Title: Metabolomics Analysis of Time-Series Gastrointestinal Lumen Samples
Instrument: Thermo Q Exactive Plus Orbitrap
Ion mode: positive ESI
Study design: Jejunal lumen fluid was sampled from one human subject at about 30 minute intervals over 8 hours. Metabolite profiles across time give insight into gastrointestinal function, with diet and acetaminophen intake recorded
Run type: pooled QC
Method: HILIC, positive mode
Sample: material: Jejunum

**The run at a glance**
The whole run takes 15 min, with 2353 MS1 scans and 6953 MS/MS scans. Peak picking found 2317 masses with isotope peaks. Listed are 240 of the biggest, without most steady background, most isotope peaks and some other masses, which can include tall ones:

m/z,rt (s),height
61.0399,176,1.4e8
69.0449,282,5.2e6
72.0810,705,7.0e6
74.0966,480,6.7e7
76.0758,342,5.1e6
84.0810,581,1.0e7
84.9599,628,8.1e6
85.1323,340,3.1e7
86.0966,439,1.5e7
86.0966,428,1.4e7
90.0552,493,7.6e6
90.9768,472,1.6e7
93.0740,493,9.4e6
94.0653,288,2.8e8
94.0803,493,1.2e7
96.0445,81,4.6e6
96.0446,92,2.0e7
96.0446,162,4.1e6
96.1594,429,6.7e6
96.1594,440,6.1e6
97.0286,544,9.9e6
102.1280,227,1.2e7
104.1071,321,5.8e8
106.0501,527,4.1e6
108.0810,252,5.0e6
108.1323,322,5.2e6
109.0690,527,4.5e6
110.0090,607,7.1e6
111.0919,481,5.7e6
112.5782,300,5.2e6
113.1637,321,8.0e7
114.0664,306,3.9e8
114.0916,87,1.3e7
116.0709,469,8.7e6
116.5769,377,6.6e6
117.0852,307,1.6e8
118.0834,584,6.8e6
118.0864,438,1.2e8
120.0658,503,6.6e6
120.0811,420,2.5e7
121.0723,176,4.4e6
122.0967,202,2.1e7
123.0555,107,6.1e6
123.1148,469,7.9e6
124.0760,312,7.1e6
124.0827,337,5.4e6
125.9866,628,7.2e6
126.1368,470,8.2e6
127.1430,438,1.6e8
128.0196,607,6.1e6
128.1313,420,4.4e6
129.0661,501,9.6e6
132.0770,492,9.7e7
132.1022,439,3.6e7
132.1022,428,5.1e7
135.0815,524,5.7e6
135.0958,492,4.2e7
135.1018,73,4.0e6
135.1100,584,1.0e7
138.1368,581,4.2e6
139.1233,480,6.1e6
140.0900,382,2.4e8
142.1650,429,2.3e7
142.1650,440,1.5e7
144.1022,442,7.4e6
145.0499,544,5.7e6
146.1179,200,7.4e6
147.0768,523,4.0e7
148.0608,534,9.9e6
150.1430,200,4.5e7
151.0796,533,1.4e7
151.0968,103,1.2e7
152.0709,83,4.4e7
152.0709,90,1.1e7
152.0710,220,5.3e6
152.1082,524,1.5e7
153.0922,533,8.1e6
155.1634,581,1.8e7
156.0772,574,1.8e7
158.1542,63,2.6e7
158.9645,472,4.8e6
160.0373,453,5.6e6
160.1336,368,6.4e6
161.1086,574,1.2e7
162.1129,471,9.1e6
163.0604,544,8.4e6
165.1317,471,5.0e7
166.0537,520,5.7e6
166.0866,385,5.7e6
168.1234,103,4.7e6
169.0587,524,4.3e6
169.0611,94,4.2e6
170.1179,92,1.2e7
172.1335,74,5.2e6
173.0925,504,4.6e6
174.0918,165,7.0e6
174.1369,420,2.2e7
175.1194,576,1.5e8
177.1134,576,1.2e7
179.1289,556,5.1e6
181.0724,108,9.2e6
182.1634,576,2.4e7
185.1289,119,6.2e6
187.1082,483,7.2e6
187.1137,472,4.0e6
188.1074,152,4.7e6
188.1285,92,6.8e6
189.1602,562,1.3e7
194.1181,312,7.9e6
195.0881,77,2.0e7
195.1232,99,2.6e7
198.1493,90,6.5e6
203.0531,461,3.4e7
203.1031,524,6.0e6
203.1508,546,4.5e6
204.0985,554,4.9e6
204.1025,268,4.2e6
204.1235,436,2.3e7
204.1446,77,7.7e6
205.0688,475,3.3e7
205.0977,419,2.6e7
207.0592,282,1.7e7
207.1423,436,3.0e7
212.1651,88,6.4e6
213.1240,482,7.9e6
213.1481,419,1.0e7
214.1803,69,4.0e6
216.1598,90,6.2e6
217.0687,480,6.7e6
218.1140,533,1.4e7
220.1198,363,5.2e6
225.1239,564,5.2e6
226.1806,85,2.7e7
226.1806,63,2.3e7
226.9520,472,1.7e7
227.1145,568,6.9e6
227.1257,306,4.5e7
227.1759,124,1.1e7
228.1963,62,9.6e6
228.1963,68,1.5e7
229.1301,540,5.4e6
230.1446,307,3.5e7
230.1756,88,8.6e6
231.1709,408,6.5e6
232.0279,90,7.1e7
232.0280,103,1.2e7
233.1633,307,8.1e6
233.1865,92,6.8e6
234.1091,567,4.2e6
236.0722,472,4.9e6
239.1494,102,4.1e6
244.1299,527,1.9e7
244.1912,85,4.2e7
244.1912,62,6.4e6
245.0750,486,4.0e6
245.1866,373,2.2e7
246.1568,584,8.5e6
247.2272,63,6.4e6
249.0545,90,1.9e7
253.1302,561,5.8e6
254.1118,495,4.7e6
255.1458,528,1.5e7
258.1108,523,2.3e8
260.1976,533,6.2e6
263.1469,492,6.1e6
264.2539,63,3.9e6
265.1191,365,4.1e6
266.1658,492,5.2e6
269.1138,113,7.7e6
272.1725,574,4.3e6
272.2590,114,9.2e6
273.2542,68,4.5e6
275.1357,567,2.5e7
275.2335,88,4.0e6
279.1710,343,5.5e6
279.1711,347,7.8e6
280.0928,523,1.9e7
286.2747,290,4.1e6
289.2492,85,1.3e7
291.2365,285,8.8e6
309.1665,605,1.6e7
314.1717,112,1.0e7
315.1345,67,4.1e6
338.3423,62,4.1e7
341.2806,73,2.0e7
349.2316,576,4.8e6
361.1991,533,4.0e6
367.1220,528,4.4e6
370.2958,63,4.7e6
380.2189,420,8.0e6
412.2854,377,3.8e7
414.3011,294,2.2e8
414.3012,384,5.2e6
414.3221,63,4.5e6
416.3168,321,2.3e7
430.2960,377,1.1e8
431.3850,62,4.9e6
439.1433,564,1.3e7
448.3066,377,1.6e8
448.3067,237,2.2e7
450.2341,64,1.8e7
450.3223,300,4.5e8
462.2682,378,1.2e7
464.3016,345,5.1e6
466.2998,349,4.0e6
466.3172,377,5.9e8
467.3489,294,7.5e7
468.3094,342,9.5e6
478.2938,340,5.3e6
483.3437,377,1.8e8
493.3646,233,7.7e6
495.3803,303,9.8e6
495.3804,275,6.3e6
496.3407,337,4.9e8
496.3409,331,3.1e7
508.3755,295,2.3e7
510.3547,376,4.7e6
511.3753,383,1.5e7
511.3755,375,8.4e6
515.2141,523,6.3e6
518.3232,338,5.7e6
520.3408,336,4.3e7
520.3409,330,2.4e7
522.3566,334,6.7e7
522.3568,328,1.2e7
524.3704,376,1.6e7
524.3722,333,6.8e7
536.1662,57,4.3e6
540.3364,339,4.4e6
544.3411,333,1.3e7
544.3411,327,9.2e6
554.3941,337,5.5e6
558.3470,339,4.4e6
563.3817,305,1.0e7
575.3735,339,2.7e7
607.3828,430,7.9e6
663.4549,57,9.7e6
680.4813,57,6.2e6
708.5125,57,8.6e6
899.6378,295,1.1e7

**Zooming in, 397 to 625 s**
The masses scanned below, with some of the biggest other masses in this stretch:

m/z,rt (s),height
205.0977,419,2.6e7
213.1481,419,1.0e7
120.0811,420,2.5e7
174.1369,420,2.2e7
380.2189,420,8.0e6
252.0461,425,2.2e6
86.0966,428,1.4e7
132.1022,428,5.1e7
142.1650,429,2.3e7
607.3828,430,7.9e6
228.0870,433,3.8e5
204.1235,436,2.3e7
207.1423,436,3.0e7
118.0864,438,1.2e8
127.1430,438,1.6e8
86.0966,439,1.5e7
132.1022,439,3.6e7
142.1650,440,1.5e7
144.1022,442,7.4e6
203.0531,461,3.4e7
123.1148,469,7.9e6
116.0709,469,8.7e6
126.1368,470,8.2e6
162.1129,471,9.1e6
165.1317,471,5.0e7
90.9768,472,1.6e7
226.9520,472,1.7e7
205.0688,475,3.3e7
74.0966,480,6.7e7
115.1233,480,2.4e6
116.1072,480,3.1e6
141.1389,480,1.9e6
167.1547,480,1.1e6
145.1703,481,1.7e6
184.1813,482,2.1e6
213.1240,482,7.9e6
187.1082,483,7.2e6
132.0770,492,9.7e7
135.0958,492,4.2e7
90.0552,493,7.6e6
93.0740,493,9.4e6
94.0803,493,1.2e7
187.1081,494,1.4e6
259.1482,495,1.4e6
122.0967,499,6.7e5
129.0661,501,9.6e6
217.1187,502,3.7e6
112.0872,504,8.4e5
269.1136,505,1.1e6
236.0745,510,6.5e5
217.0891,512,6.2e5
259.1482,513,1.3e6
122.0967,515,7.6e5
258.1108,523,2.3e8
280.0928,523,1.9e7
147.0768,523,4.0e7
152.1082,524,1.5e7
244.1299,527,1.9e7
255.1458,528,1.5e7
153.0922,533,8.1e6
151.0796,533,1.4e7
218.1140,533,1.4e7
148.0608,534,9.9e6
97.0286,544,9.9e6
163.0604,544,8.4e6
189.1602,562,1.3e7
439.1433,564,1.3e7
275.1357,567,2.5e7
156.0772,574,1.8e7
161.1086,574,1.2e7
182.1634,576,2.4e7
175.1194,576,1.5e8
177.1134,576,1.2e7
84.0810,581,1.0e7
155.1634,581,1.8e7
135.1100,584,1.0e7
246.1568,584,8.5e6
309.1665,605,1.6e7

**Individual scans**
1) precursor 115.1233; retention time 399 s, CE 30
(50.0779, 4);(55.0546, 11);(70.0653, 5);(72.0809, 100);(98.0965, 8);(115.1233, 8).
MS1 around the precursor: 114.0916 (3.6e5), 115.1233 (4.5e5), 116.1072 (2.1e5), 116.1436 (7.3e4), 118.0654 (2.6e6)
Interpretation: Ion C6H15N2+, likely [M+H]+ of C6H14N2; structure open.
Structure candidates for C6H14N2 [M+H]+, most likely first: 0.04 2,4,5-trimethylimidazolidine, CC1NC(C)C(C)N1 | 0.04 2-methyl-1,3-diazepane, CC1NCCCCN1 | 0.04 N'-ethenylbutane-1,4-diamine, C=CNCCCCN | 0.03 2-(aziridin-1-yl)-2-methylpropan-1-amine, CC(C)(CN)N1CC1 | 0.85 none of these
Fragment ions: 55.0546: C4H7+ | 70.0653: C4H8N+ | 72.0809: C4H10N+ | 98.0965: C6H12N+ | 115.1233: precursor

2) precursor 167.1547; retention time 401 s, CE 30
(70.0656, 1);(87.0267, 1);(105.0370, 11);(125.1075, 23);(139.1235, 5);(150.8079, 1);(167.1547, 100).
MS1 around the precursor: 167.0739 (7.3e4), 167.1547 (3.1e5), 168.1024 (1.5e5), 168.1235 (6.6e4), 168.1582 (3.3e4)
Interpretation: Tentative composition C10H19N2+.
Fragment ions: 70.0656: C4H8N+ | 125.1075: C7H13N2+ | 139.1235: C8H15N2+ | 167.1547: precursor

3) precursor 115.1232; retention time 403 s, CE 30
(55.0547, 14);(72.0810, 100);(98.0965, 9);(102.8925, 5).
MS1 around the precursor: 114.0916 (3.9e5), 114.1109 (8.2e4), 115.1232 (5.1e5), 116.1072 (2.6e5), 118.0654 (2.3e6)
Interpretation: Ion C6H15N2+, likely [M+H]+ of C6H14N2; structure open.
Structure candidates for C6H14N2 [M+H]+, most likely first: 0.04 2,4,5-trimethylimidazolidine, CC1NC(C)C(C)N1 | 0.04 2-methyl-1,3-diazepane, CC1NCCCCN1 | 0.04 N'-ethenylbutane-1,4-diamine, C=CNCCCCN | 0.03 2-(aziridin-1-yl)-2-methylpropan-1-amine, CC(C)(CN)N1CC1 | 0.85 none of these
Fragment ions: 55.0547: C4H7+ | 72.0810: C4H10N+ | 98.0965: C6H12N+

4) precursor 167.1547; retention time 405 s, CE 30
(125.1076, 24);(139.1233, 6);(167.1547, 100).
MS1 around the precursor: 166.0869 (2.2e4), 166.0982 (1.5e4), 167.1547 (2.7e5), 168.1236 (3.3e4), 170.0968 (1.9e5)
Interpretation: Ion formula C10H19N2+; adduct and structure open.
Fragment ions: 125.1076: C7H13N2+ | 139.1233: C8H15N2+ | 167.1547: precursor

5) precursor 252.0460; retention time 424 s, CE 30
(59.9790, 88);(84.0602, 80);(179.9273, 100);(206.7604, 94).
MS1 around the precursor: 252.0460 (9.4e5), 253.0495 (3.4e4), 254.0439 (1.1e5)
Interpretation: Likely inorganic or metal-containing ion.

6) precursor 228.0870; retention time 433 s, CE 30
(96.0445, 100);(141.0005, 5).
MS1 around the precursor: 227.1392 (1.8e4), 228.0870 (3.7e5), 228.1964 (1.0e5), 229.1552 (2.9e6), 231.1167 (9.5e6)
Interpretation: Ion formula C10H14NO5+; adduct and structure open.
Fragment ions: 96.0445: C5H6NO+

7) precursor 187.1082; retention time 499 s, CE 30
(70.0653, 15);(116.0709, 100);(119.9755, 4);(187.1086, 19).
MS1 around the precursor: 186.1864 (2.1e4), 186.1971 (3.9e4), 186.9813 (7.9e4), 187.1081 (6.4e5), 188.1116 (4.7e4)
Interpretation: Likely Alanyl-proline, CC(N)C(=O)N1CCCC1C(=O)O or a close isomer (C8H14N2O3, [M+H]+). Likely class: Carboxylic acids and derivatives.
Fragment ions: 70.0653: C4H8N+ | 116.0709: C5H10NO2+ | 187.1086: precursor

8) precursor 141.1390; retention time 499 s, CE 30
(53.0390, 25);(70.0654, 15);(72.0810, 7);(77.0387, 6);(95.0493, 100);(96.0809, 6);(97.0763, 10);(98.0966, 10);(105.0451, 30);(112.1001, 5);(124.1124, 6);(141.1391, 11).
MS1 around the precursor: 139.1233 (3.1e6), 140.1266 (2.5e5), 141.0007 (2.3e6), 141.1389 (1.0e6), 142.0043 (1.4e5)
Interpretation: Ion C8H17N2+, likely [M+H]+ of C8H16N2; structure open. Much of the strong signal is not assigned to this ion. The spectrum may be mixed.

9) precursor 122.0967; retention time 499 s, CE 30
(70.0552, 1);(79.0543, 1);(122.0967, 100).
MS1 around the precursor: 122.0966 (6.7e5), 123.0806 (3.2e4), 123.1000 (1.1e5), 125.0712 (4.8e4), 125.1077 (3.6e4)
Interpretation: Ion formula C8H12N+; adduct and structure open. This scan alone may not settle the call.
Fragment ions: 79.0543: C6H7+ | 122.0967: precursor

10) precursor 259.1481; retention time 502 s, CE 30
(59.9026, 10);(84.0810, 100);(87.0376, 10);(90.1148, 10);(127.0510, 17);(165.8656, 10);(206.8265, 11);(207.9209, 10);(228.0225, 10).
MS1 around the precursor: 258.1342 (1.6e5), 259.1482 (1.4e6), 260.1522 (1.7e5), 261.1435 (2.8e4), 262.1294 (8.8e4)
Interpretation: Fragments with one fitting formula: 84.0810 C5H10N+. Often a marker: 84.0810 (lysine or pipecolate immonium); isomers are possible. Candidate ion formulas, none certain: C12H23N2O2S+, score 0.10. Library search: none.

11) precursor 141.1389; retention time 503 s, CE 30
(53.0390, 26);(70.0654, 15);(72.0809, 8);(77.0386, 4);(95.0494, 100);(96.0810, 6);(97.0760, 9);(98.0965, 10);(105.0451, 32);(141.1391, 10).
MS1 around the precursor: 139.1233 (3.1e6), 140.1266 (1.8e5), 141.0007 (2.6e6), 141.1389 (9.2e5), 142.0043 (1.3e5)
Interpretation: Ion C8H17N2+, likely [M+H]+ of C8H16N2; structure open. Much of the strong signal is not assigned to this ion. The spectrum may be mixed.

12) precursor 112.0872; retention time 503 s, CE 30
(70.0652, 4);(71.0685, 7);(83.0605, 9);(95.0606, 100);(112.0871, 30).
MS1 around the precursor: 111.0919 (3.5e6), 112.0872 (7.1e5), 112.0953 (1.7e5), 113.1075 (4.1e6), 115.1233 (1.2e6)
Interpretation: Likely Histamine, NCCc1c[nH]cn1 (C5H9N3, [M+H]+). Likely class: Organonitrogen compounds.
Structure candidates for C5H9N3 [M+H]+, most likely first: 0.79 Histamine, NCCc1c[nH]cn1 | 0.21 none of these
Fragment ions: 70.0652: C4H8N+ | 83.0605: C4H7N2+ | 95.0606: C5H7N2+ | 112.0871: precursor

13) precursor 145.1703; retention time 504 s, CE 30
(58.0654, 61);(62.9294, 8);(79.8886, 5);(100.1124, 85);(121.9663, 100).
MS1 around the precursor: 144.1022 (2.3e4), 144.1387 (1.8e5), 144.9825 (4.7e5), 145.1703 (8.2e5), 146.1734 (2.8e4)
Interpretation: Ion C8H21N2+, likely [M+H]+ of C8H20N2; structure open. Likely class: Organonitrogen compounds.
Structure candidates for C8H20N2 [M+H]+, most likely first: 0.12 1-N,1-N,3-N,3-N-tetramethylbutane-1,3-diamine, CC(CCN(C)C)N(C)C | 0.03 1-N,3-N-diethylbutane-1,3-diamine, CCNCCC(C)NCC | 0.85 none of these
Fragment ions: 58.0654: C3H8N+ | 100.1124: C6H14N+

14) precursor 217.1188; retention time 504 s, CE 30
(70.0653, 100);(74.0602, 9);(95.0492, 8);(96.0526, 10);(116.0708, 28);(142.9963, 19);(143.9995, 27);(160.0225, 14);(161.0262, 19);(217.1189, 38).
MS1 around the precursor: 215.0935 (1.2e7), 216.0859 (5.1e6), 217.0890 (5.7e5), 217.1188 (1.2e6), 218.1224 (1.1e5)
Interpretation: Tentatively H-thr-pro-oh, CC(O)C(N)C(=O)N1CCCC1C(=O)O or a related isomer (C9H16N2O4, [M+H]+). Likely class: Carboxylic acids and derivatives. This scan alone may not settle the call.
Fragment ions: 70.0653: C4H8N+ | 74.0602: C3H8NO+ | 95.0492: C6H7O+ | 116.0708: C5H10NO2+ | 217.1189: precursor

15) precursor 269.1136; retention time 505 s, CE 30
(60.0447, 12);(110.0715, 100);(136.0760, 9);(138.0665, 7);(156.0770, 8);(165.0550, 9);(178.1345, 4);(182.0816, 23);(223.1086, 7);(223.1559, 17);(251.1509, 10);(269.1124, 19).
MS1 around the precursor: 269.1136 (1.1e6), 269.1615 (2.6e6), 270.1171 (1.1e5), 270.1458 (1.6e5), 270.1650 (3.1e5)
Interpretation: Ion formula C12H17N2O5+; adduct and structure open. This ion alone may not settle the call. The spectrum may be mixed.

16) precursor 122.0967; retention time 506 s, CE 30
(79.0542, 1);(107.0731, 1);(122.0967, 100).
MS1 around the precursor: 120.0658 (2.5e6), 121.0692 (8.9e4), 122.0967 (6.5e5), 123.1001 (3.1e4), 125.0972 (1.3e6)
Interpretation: Ion C8H12N+, likely [M+H]+ of C8H11N; structure open. This scan alone may not settle the call.
Structure candidates for C8H11N [M+H]+, most likely first: 0.36 2,4,6-Trimethylpyridine, Cc1cc(C)nc(C)c1 | 0.07 2,6-Xylidine, Cc1cccc(C)c1N | 0.57 none of these
Fragment ions: 79.0542: C6H7+ | 107.0731: C7H9N+• | 122.0967: precursor

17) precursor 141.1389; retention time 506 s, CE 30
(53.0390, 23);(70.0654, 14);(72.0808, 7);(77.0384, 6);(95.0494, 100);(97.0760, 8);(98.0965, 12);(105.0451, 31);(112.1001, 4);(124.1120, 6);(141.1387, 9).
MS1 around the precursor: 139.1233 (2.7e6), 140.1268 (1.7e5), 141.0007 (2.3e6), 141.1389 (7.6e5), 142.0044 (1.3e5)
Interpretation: Ion C8H17N2+, likely [M+H]+ of C8H16N2; structure open. Much of the strong signal is not assigned to this ion. The spectrum may be mixed.

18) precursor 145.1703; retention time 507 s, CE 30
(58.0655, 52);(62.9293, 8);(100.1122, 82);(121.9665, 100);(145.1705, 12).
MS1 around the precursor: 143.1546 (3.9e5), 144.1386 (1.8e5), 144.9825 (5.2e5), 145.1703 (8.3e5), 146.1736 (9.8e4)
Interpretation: Ion C8H21N2+, likely [M+H]+ of C8H20N2; structure open. Likely class: Organonitrogen compounds.
Structure candidates for C8H20N2 [M+H]+, most likely first: 0.12 1-N,1-N,3-N,3-N-tetramethylbutane-1,3-diamine, CC(CCN(C)C)N(C)C | 0.03 1-N,3-N-diethylbutane-1,3-diamine, CCNCCC(C)NCC | 0.85 none of these
Fragment ions: 58.0655: C3H8N+ | 100.1122: C6H14N+ | 145.1705: precursor

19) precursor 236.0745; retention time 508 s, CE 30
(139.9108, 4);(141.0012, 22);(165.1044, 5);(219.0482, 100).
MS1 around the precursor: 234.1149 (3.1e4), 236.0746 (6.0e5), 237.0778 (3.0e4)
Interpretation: Tentative composition C12H14NO2S+.
Fragment ions: 141.0012: C6H5O2S+ | 219.0482: C12H11O2S+

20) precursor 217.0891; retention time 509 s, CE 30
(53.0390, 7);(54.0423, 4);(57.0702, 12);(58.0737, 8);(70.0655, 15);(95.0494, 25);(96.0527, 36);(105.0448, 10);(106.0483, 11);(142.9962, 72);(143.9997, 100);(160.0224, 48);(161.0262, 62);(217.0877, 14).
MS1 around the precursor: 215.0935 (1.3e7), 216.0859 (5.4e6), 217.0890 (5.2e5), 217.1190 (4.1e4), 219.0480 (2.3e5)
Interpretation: Probably not a sample metabolite as such: magnesium adduct ion, MgC4H16N3O4Na+.

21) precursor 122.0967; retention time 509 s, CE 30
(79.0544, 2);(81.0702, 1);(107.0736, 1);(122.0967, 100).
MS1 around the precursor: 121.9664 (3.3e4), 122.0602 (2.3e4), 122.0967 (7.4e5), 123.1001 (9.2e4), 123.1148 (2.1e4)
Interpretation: Ion C8H12N+, likely [M+H]+ of C8H11N; structure open.
Structure candidates for C8H11N [M+H]+, most likely first: 0.23 2,4,6-Trimethylpyridine, Cc1cc(C)nc(C)c1 | 0.08 2,6-Xylidine, Cc1cccc(C)c1N | 0.69 none of these
Fragment ions: 79.0544: C6H7+ | 81.0702: C6H9+ | 107.0736: C7H9N+• | 122.0967: precursor

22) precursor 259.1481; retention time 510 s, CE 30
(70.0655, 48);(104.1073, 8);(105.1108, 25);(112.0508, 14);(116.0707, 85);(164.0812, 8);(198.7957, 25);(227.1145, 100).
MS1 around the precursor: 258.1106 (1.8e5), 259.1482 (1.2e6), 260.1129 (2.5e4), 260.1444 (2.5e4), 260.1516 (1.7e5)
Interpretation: Fragments with one fitting formula: 116.0707 C5H10NO2+, 104.1073 C5H14NO+, 70.0655 C4H8N+. Often a marker: 70.0655 (proline immonium); isomers are possible. No confident formula. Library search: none.

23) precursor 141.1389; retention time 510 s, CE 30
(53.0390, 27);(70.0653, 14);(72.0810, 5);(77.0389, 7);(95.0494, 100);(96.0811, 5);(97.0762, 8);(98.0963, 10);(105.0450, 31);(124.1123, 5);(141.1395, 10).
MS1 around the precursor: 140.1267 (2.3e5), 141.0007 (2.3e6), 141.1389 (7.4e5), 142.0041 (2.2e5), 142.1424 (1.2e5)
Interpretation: Ion C8H17N2+, likely [M+H]+ of C8H16N2; structure open. Much of the strong signal is not assigned to this ion. The spectrum may be mixed.

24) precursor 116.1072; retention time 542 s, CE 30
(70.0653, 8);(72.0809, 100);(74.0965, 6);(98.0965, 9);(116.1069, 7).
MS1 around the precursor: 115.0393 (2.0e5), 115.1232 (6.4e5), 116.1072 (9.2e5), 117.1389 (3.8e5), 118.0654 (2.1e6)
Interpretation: Ion formula C6H14NO+; adduct and structure open.
Fragment ions: 70.0653: C4H8N+ | 72.0809: C4H10N+ | 74.0965: C4H12N+ | 98.0965: C6H12N+ | 116.1069: precursor

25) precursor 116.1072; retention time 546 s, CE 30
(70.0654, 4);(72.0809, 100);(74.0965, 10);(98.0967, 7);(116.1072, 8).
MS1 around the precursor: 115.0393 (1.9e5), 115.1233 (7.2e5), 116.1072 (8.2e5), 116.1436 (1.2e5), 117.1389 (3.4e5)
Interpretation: Ion formula C6H14NO+; adduct and structure open.
Fragment ions: 70.0654: C4H8N+ | 72.0809: C4H10N+ | 74.0965: C4H12N+ | 98.0967: C6H12N+ | 116.1072: precursor

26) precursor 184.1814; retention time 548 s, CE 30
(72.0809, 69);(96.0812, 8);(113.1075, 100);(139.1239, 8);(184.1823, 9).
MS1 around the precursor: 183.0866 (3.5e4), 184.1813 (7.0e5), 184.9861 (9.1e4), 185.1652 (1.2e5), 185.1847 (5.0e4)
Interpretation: Ion formula C10H22N3+; adduct and structure open.
Fragment ions: 72.0809: C4H10N+ | 96.0812: C6H10N+ | 113.1075: C6H13N2+ | 139.1239: C8H15N2+ | 184.1823: precursor

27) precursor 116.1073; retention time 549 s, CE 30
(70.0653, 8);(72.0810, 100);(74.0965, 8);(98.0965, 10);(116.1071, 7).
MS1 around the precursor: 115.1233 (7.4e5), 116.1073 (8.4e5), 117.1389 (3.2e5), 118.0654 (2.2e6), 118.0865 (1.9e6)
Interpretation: Ion formula C6H14NO+; adduct and structure open.
Fragment ions: 70.0653: C4H8N+ | 72.0810: C4H10N+ | 74.0965: C4H12N+ | 98.0965: C6H12N+ | 116.1071: precursor

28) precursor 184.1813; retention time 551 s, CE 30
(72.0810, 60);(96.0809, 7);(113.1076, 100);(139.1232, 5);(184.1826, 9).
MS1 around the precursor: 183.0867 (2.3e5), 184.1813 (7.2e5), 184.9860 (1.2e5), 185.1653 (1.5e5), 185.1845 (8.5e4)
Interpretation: Ion formula C10H22N3+; adduct and structure open.
Fragment ions: 72.0810: C4H10N+ | 96.0809: C6H10N+ | 113.1076: C6H13N2+ | 139.1232: C8H15N2+ | 184.1826: precursor

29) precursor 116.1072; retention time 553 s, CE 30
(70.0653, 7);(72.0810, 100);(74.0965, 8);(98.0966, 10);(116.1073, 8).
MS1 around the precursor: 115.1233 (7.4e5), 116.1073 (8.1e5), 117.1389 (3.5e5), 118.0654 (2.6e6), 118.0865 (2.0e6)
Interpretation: Ion formula C6H14NO+; adduct and structure open.
Fragment ions: 70.0653: C4H8N+ | 72.0810: C4H10N+ | 74.0965: C4H12N+ | 98.0966: C6H12N+ | 116.1073: precursor

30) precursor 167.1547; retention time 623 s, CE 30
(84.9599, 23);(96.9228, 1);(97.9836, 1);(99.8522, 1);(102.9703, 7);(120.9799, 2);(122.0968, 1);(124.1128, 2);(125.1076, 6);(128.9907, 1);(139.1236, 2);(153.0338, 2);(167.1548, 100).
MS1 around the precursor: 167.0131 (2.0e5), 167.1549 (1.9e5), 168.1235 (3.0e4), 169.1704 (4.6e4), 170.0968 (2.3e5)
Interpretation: Tentative composition C10H19N2+. The spectrum may be mixed.

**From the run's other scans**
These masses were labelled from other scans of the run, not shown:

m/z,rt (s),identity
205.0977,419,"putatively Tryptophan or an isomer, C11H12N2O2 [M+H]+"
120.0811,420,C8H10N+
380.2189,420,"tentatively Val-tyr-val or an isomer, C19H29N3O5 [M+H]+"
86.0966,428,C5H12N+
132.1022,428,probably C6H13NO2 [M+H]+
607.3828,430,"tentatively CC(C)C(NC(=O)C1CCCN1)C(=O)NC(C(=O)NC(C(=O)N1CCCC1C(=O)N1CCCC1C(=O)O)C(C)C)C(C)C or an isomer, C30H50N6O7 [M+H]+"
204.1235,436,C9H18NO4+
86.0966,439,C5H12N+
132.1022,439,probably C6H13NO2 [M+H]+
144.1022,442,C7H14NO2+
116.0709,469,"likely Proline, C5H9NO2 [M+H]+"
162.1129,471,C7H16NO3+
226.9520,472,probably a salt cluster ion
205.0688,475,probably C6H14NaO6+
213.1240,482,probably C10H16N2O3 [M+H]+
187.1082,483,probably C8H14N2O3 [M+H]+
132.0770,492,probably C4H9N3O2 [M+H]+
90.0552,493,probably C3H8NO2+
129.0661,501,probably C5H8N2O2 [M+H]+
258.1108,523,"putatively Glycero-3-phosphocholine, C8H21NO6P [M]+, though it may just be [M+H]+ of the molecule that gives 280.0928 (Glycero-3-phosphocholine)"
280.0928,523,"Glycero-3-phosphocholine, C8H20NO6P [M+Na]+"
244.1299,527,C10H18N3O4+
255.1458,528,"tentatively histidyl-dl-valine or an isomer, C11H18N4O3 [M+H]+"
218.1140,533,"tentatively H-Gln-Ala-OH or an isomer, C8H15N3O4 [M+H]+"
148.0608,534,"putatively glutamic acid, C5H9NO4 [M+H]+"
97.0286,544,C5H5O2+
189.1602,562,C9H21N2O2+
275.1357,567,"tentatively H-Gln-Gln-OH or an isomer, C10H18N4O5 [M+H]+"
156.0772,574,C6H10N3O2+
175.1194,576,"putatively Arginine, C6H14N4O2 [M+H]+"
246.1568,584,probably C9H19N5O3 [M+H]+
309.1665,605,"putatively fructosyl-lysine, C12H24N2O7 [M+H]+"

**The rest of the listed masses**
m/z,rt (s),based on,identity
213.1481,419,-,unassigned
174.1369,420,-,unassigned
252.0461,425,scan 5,probably an inorganic or metal-containing ion
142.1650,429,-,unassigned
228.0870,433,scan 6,C10H14NO5+
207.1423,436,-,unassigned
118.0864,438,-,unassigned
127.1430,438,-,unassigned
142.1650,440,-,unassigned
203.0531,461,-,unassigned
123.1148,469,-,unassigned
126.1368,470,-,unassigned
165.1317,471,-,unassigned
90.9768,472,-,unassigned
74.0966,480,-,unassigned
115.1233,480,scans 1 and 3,probably C6H14N2 [M+H]+
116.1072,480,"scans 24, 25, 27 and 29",C6H14NO+
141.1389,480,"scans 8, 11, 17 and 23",probably C8H16N2 [M+H]+ (the spectrum may be mixed)
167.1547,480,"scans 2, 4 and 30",tentatively C10H19N2+
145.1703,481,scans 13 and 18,probably C8H20N2 [M+H]+
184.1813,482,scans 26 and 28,C10H22N3+
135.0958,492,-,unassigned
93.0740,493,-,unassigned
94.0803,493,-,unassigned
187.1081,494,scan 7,"likely Alanyl-proline or an isomer, C8H14N2O3 [M+H]+"
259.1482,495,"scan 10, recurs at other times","unassigned (perhaps background, or a peak's tail)"
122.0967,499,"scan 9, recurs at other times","probably C8H12N+ (perhaps background, or a peak's tail)"
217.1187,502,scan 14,"tentatively H-thr-pro-oh or an isomer, C9H16N2O4 [M+H]+"
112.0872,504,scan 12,"likely Histamine, C5H9N3 [M+H]+"
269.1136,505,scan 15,probably C12H17N2O5+ (the spectrum may be mixed)
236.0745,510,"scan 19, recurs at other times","tentatively C12H14NO2S+ (perhaps background, or a peak's tail)"
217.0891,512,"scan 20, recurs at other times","probably a magnesium adduct ion (perhaps background, or a peak's tail)"
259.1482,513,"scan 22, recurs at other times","unassigned (perhaps background, or a peak's tail)"
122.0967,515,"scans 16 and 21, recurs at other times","probably C8H11N [M+H]+ (perhaps background, or a peak's tail)"
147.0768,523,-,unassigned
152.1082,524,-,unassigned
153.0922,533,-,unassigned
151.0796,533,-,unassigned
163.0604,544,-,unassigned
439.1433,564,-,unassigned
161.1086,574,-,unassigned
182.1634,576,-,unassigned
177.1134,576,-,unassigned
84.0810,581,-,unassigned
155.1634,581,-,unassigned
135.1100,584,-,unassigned